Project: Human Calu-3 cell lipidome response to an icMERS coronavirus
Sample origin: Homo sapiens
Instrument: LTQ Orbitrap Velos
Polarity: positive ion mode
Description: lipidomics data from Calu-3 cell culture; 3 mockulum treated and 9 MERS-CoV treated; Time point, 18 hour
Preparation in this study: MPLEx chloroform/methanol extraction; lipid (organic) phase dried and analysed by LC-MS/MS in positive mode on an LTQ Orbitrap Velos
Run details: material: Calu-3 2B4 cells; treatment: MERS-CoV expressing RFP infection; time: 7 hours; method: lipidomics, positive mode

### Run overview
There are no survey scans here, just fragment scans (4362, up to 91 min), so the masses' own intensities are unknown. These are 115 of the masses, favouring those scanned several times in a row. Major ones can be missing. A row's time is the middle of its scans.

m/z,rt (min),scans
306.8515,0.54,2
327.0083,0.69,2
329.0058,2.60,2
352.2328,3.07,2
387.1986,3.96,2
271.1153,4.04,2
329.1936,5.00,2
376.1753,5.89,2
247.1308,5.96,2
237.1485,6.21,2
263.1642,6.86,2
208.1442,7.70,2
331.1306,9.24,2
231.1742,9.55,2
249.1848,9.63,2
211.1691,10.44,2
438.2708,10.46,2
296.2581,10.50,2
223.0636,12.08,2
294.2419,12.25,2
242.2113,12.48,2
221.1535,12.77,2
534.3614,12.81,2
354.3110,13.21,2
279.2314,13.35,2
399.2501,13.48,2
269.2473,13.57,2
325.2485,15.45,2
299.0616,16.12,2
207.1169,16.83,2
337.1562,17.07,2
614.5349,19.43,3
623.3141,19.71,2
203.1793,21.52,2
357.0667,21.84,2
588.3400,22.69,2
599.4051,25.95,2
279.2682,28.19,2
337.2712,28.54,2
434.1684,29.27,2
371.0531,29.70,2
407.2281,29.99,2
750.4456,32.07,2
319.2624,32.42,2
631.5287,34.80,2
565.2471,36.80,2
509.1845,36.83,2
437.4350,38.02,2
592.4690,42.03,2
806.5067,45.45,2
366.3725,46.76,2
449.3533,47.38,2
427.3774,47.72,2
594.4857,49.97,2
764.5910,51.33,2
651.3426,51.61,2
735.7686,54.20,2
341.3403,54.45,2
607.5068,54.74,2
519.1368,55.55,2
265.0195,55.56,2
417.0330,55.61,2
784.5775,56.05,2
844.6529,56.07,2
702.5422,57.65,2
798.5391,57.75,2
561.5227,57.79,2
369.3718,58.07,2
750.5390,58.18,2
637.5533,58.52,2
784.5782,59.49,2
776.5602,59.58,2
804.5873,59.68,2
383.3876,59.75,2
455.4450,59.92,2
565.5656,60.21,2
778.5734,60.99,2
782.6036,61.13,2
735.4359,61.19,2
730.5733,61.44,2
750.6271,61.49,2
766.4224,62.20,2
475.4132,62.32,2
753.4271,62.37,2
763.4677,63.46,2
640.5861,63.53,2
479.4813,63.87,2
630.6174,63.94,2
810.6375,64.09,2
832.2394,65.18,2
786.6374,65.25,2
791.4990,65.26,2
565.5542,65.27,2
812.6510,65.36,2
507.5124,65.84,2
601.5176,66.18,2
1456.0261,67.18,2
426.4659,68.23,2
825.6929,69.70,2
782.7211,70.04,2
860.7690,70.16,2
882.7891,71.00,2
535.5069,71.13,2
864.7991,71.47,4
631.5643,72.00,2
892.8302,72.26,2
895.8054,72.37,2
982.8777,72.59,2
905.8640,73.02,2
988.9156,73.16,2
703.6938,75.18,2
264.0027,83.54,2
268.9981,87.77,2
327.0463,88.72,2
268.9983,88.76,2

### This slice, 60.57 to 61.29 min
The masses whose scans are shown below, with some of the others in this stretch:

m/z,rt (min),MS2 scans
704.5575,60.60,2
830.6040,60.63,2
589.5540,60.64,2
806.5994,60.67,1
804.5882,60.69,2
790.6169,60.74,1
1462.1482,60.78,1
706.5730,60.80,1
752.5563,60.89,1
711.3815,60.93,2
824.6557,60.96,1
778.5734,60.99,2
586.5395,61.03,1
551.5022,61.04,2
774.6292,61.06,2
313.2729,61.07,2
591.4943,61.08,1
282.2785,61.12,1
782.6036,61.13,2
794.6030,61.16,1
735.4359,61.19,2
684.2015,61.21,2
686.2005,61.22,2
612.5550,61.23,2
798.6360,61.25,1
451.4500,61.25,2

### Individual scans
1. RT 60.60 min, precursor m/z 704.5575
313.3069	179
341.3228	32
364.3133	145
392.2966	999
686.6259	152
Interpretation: Ion formula C39H79NO7P+; adduct and structure open. A better scan would help confirm this. Much of the strong signal is not assigned to this ion.

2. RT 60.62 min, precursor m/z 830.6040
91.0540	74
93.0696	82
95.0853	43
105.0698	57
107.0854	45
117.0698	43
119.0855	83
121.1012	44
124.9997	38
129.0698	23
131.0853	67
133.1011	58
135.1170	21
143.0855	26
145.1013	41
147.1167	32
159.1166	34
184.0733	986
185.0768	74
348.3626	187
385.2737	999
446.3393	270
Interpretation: Ion formula C49H85NO7P+; adduct and structure open. Class: Glycerophospholipids.
Peaks: 91.0540: C7H7+; 93.0696: C7H9+; 95.0853: C7H11+; 105.0698: C8H9+; 107.0854: C8H11+; 117.0698: C9H9+; 119.0855: C9H11+; 121.1012: C9H13+; 131.0853: C10H11+; 133.1011: C10H13+; 145.1013: C11H13+; 184.0733: C5H15NO4P+; 348.3626: C24H46N+; 385.2737: C25H37O3+; 446.3393: C24H49NO4P+

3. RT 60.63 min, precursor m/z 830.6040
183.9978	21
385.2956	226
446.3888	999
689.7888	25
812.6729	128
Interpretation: Ion formula probably C49H85NO7P+.

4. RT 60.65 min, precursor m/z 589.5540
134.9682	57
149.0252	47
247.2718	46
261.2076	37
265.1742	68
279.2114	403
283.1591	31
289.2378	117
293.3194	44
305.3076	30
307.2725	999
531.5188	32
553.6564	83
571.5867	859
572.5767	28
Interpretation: Ion formula C39H73O3+; adduct and structure open. A better scan would help confirm this. Much of the strong signal is not assigned to this ion.

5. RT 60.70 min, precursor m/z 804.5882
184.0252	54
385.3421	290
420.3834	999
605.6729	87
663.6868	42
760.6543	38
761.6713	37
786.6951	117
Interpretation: Ion formula C47H83NO7P+; adduct and structure open. A better scan would help confirm this.
Peaks: 420.3834: C27H50NO2+

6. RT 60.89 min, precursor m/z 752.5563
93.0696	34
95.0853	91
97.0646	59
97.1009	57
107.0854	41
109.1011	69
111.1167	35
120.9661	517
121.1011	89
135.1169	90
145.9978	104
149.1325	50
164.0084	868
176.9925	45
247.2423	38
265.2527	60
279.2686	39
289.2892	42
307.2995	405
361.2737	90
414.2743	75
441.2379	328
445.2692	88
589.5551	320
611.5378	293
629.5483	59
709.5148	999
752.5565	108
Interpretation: Probably PE O-36:2, C41H80NO7P, as [M+Na]+. This ion alone may not settle the call.
Peaks: 95.0853: C7H11+; 97.0646: C6H9O+; 97.1009: C7H13+; 107.0854: C8H11+; 109.1011: C8H13+; 121.1011: C9H13+; 135.1169: C10H15+; 145.9978: C2H6NNaO3P+; 149.1325: C11H17+; 164.0084: C2H8NNaO4P+; 176.9925: C3H7NaO5P+; 265.2527: C18H33O+; 289.2892: C21H37+; 307.2995: C21H39O+; 361.2737: C23H37O3+; 414.2743: C20H42NNaO4P+; 441.2379: C21H39NaO6P+; 445.2692: C21H43NaO6P+; 611.5378: C39H72NaO3+; 629.5483: C39H74NaO4+; 709.5148: C39H75NaO7P+ (loss of C2H5N); 752.5565: C41H80NNaO7P+ precursor

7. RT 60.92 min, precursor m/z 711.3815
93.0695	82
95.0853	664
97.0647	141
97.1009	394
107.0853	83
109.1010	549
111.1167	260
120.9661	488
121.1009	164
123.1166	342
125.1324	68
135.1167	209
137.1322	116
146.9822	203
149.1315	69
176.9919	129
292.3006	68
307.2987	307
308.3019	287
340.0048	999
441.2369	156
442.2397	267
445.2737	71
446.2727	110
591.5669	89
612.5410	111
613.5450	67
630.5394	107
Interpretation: By mass alone: 137.1322 C10H17+, 135.1167 C10H15+, 125.1324 C9H17+, 123.1166 C9H15+, 121.1009 C9H13+, 111.1167 C8H15+, 109.1010 C8H13+, 107.0853 C8H11+, 97.1009 C7H13+, 97.0647 C6H9O+, 95.0853 C7H11+, 93.0695 C7H9+.

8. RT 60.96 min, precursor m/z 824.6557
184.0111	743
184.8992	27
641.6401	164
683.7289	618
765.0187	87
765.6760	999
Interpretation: Ion formula probably C48H91NO7P+. A better scan would help confirm this. Much of the strong signal is not assigned to this ion.

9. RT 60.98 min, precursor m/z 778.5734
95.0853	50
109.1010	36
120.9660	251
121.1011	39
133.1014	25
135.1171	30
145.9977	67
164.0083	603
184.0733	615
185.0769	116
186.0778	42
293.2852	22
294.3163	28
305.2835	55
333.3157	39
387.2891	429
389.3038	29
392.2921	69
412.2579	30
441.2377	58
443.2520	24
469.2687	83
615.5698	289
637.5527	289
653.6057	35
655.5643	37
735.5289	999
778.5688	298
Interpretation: Ion formula probably C43H82NNaO7P+. Class: Glycerophospholipids.
Peaks: 95.0853: C7H11+; 145.9977: C2H6NNaO3P+; 164.0083: C2H8NNaO4P+; 305.2835: C21H37O+; 387.2891: C25H39O3+; 441.2377: C21H39NaO6P+; 469.2687: C23H43NaO6P+; 637.5527: C41H74NaO3+; 735.5289: C41H77NaO7P+ (loss of C2H5N); 778.5688: C43H82NNaO7P+ precursor

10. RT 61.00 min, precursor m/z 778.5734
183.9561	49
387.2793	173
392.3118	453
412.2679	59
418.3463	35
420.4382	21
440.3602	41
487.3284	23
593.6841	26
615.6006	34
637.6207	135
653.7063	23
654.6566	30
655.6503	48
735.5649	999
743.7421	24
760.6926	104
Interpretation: Ion formula probably C43H82NNaO7P+. A better scan would help confirm this.
Peaks: 392.3118: C22H43NNaO3+; 735.5649: C42H81NaO6P+ (loss of HNCO)

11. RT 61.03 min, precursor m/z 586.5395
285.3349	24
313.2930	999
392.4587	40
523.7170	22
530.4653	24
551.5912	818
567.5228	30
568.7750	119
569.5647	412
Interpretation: Ion formula probably C35H72NO5+. A better scan would help confirm this. Much of the strong signal is not assigned to this ion.

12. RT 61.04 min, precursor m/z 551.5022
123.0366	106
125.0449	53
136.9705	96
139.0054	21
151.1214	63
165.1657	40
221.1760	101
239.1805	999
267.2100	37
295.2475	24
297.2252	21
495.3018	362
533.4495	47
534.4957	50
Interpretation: Ion formula probably C35H67O4+. A better scan would help confirm this.

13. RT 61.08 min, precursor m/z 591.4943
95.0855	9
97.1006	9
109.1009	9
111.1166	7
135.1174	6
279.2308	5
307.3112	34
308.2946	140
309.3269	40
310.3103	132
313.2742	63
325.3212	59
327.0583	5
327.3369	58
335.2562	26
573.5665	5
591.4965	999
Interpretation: Ion formula probably C35H68NaO5+.

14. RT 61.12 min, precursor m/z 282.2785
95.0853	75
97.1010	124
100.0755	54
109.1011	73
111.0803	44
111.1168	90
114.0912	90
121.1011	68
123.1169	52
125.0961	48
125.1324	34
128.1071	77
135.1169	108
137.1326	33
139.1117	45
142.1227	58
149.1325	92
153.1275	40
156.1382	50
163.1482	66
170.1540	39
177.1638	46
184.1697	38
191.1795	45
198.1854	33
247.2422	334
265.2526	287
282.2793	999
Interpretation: Tentatively the lipid FA 18:1 amide (C18H35NO, [M+H]+).
Peaks: 95.0853: C7H11+; 97.1010: C7H13+; 100.0755: C5H10NO+; 109.1011: C8H13+; 111.0803: C7H11O+; 111.1168: C8H15+; 114.0912: C6H12NO+; 121.1011: C9H13+; 123.1169: C9H15+; 125.0961: C8H13O+; 125.1324: C9H17+; 128.1071: C7H14NO+; 135.1169: C10H15+; 137.1326: C10H17+; 139.1117: C9H15O+; 142.1227: C8H16NO+; 149.1325: C11H17+; 153.1275: C10H17O+; 156.1382: C9H18NO+; 170.1540: C10H20NO+; 184.1697: C11H22NO+ (loss of C7H14); 198.1854: C12H24NO+ (loss of C6H12); 247.2422: C18H31+ (loss of H2O + NH3); 265.2526: C18H33O+ (loss of NH3); 282.2793: C18H36NO+ precursor

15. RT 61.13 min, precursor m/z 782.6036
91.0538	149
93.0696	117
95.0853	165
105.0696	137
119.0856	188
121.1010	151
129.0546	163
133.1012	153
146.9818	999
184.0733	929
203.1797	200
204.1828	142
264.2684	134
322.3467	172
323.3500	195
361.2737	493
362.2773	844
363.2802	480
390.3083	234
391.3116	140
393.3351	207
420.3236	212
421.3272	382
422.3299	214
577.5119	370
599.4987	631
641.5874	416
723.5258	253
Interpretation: Ion formula C45H85NO7P+; adduct and structure open.
Peaks: 91.0538: C7H7+; 93.0696: C7H9+; 95.0853: C7H11+; 105.0696: C8H9+; 119.0856: C9H11+; 121.1010: C9H13+; 129.0546: C6H9O3+; 133.1012: C10H13+; 184.0733: C5H15NO4P+; 203.1797: C15H23+; 264.2684: C18H34N+; 322.3467: C22H44N+; 361.2737: C23H37O3+; 393.3351: C25H45O3+; 420.3236: C22H47NO4P+; 641.5874: C43H77O3+

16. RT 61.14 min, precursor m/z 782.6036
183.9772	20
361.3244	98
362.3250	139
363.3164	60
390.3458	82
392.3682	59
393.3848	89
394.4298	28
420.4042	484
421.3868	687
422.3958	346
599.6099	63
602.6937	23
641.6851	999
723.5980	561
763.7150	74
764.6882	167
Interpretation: Ion formula probably C45H85NO7P+. A better scan would help confirm this.

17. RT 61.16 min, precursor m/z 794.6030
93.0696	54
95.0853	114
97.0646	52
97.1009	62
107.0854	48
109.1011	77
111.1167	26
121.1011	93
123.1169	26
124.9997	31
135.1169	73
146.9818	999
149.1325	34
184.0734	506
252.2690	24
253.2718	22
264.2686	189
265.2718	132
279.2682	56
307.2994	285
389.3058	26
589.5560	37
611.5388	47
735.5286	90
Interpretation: Tentatively the lipid PC O-36:2 (C44H86NO7P, [M+Na]+).
Peaks: 93.0696: C7H9+; 95.0853: C7H11+; 97.0646: C6H9O+; 97.1009: C7H13+; 107.0854: C8H11+; 109.1011: C8H13+; 121.1011: C9H13+; 135.1169: C10H15+; 146.9818: C2H5NaO4P+; 264.2686: C18H34N+; 279.2682: C19H35O+; 307.2994: C21H39O+; 735.5286: C41H77NaO7P+ (loss of C3H9N)

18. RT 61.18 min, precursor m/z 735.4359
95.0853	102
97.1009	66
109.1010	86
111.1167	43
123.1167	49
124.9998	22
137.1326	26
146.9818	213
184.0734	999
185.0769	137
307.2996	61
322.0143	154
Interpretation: By mass alone: 109.1010 C8H13+, 97.1009 C7H13+, 95.0853 C7H11+.

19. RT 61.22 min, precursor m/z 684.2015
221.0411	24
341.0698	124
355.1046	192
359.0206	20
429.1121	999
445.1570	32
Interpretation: Reads as siloxane background ion. A better scan would help confirm this.

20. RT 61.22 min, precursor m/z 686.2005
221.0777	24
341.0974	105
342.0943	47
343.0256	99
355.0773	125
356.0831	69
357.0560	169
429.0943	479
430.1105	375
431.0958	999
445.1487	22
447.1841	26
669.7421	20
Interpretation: Reads as siloxane background ion. A better scan would help confirm this.

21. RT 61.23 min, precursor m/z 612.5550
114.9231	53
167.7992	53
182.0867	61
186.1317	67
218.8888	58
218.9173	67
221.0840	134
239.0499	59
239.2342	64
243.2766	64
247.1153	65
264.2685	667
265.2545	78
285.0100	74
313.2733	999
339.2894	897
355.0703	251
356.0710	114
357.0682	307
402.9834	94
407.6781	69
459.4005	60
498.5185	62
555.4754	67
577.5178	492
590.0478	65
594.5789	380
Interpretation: Ion formula probably C37H74NO5+. A better scan would help confirm this.
Peaks: 264.2685: C18H34N+; 313.2733: C19H37O3+; 339.2894: C21H39O3+; 577.5178: C37H69O4+ (loss of H2O + NH3)

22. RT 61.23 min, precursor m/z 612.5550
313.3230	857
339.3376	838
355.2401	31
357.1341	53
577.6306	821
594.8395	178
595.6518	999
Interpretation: Ion formula probably C37H74NO5+. A better scan would help confirm this. Much of the strong signal is not assigned to this ion.

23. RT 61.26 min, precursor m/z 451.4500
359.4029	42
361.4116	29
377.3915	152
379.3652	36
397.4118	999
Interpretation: Ion formula probably C30H59O2+. This ion alone may not settle the call.

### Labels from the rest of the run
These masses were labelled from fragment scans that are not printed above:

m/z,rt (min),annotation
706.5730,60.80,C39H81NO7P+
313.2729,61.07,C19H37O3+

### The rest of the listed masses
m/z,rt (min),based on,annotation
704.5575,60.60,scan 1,probably C39H79NO7P+ (the spectrum may be mixed)
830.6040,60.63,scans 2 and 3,C49H85NO7P+
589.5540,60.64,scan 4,probably C39H73O3+ (the spectrum may be mixed)
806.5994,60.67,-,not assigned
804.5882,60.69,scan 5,probably C47H83NO7P+
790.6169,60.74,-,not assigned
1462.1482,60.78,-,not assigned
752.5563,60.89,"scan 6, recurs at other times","likely PE O-36:2, C41H80NO7P [M+Na]+ (perhaps background, or a peak's tail)"
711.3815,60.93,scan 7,not assigned
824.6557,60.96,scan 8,tentatively C48H91NO7P+ (the spectrum may be mixed)
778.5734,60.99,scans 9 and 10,tentatively C43H82NNaO7P+
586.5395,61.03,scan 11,tentatively C35H72NO5+ (the spectrum may be mixed)
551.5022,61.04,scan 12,tentatively C35H67O4+
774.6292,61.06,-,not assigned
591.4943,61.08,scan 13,tentatively C35H68NaO5+
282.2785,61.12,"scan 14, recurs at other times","tentatively FA 18:1 amide, C18H35NO [M+H]+, usually a lab contaminant (perhaps background, or a peak's tail)"
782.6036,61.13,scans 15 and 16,C45H85NO7P+
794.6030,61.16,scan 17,"tentatively PC O-36:2, C44H86NO7P [M+Na]+"
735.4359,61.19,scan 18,not assigned
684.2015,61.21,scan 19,probably a siloxane background ion
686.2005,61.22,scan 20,probably a siloxane background ion
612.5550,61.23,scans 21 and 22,tentatively C37H74NO5+
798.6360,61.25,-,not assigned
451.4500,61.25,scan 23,tentatively C30H59O2+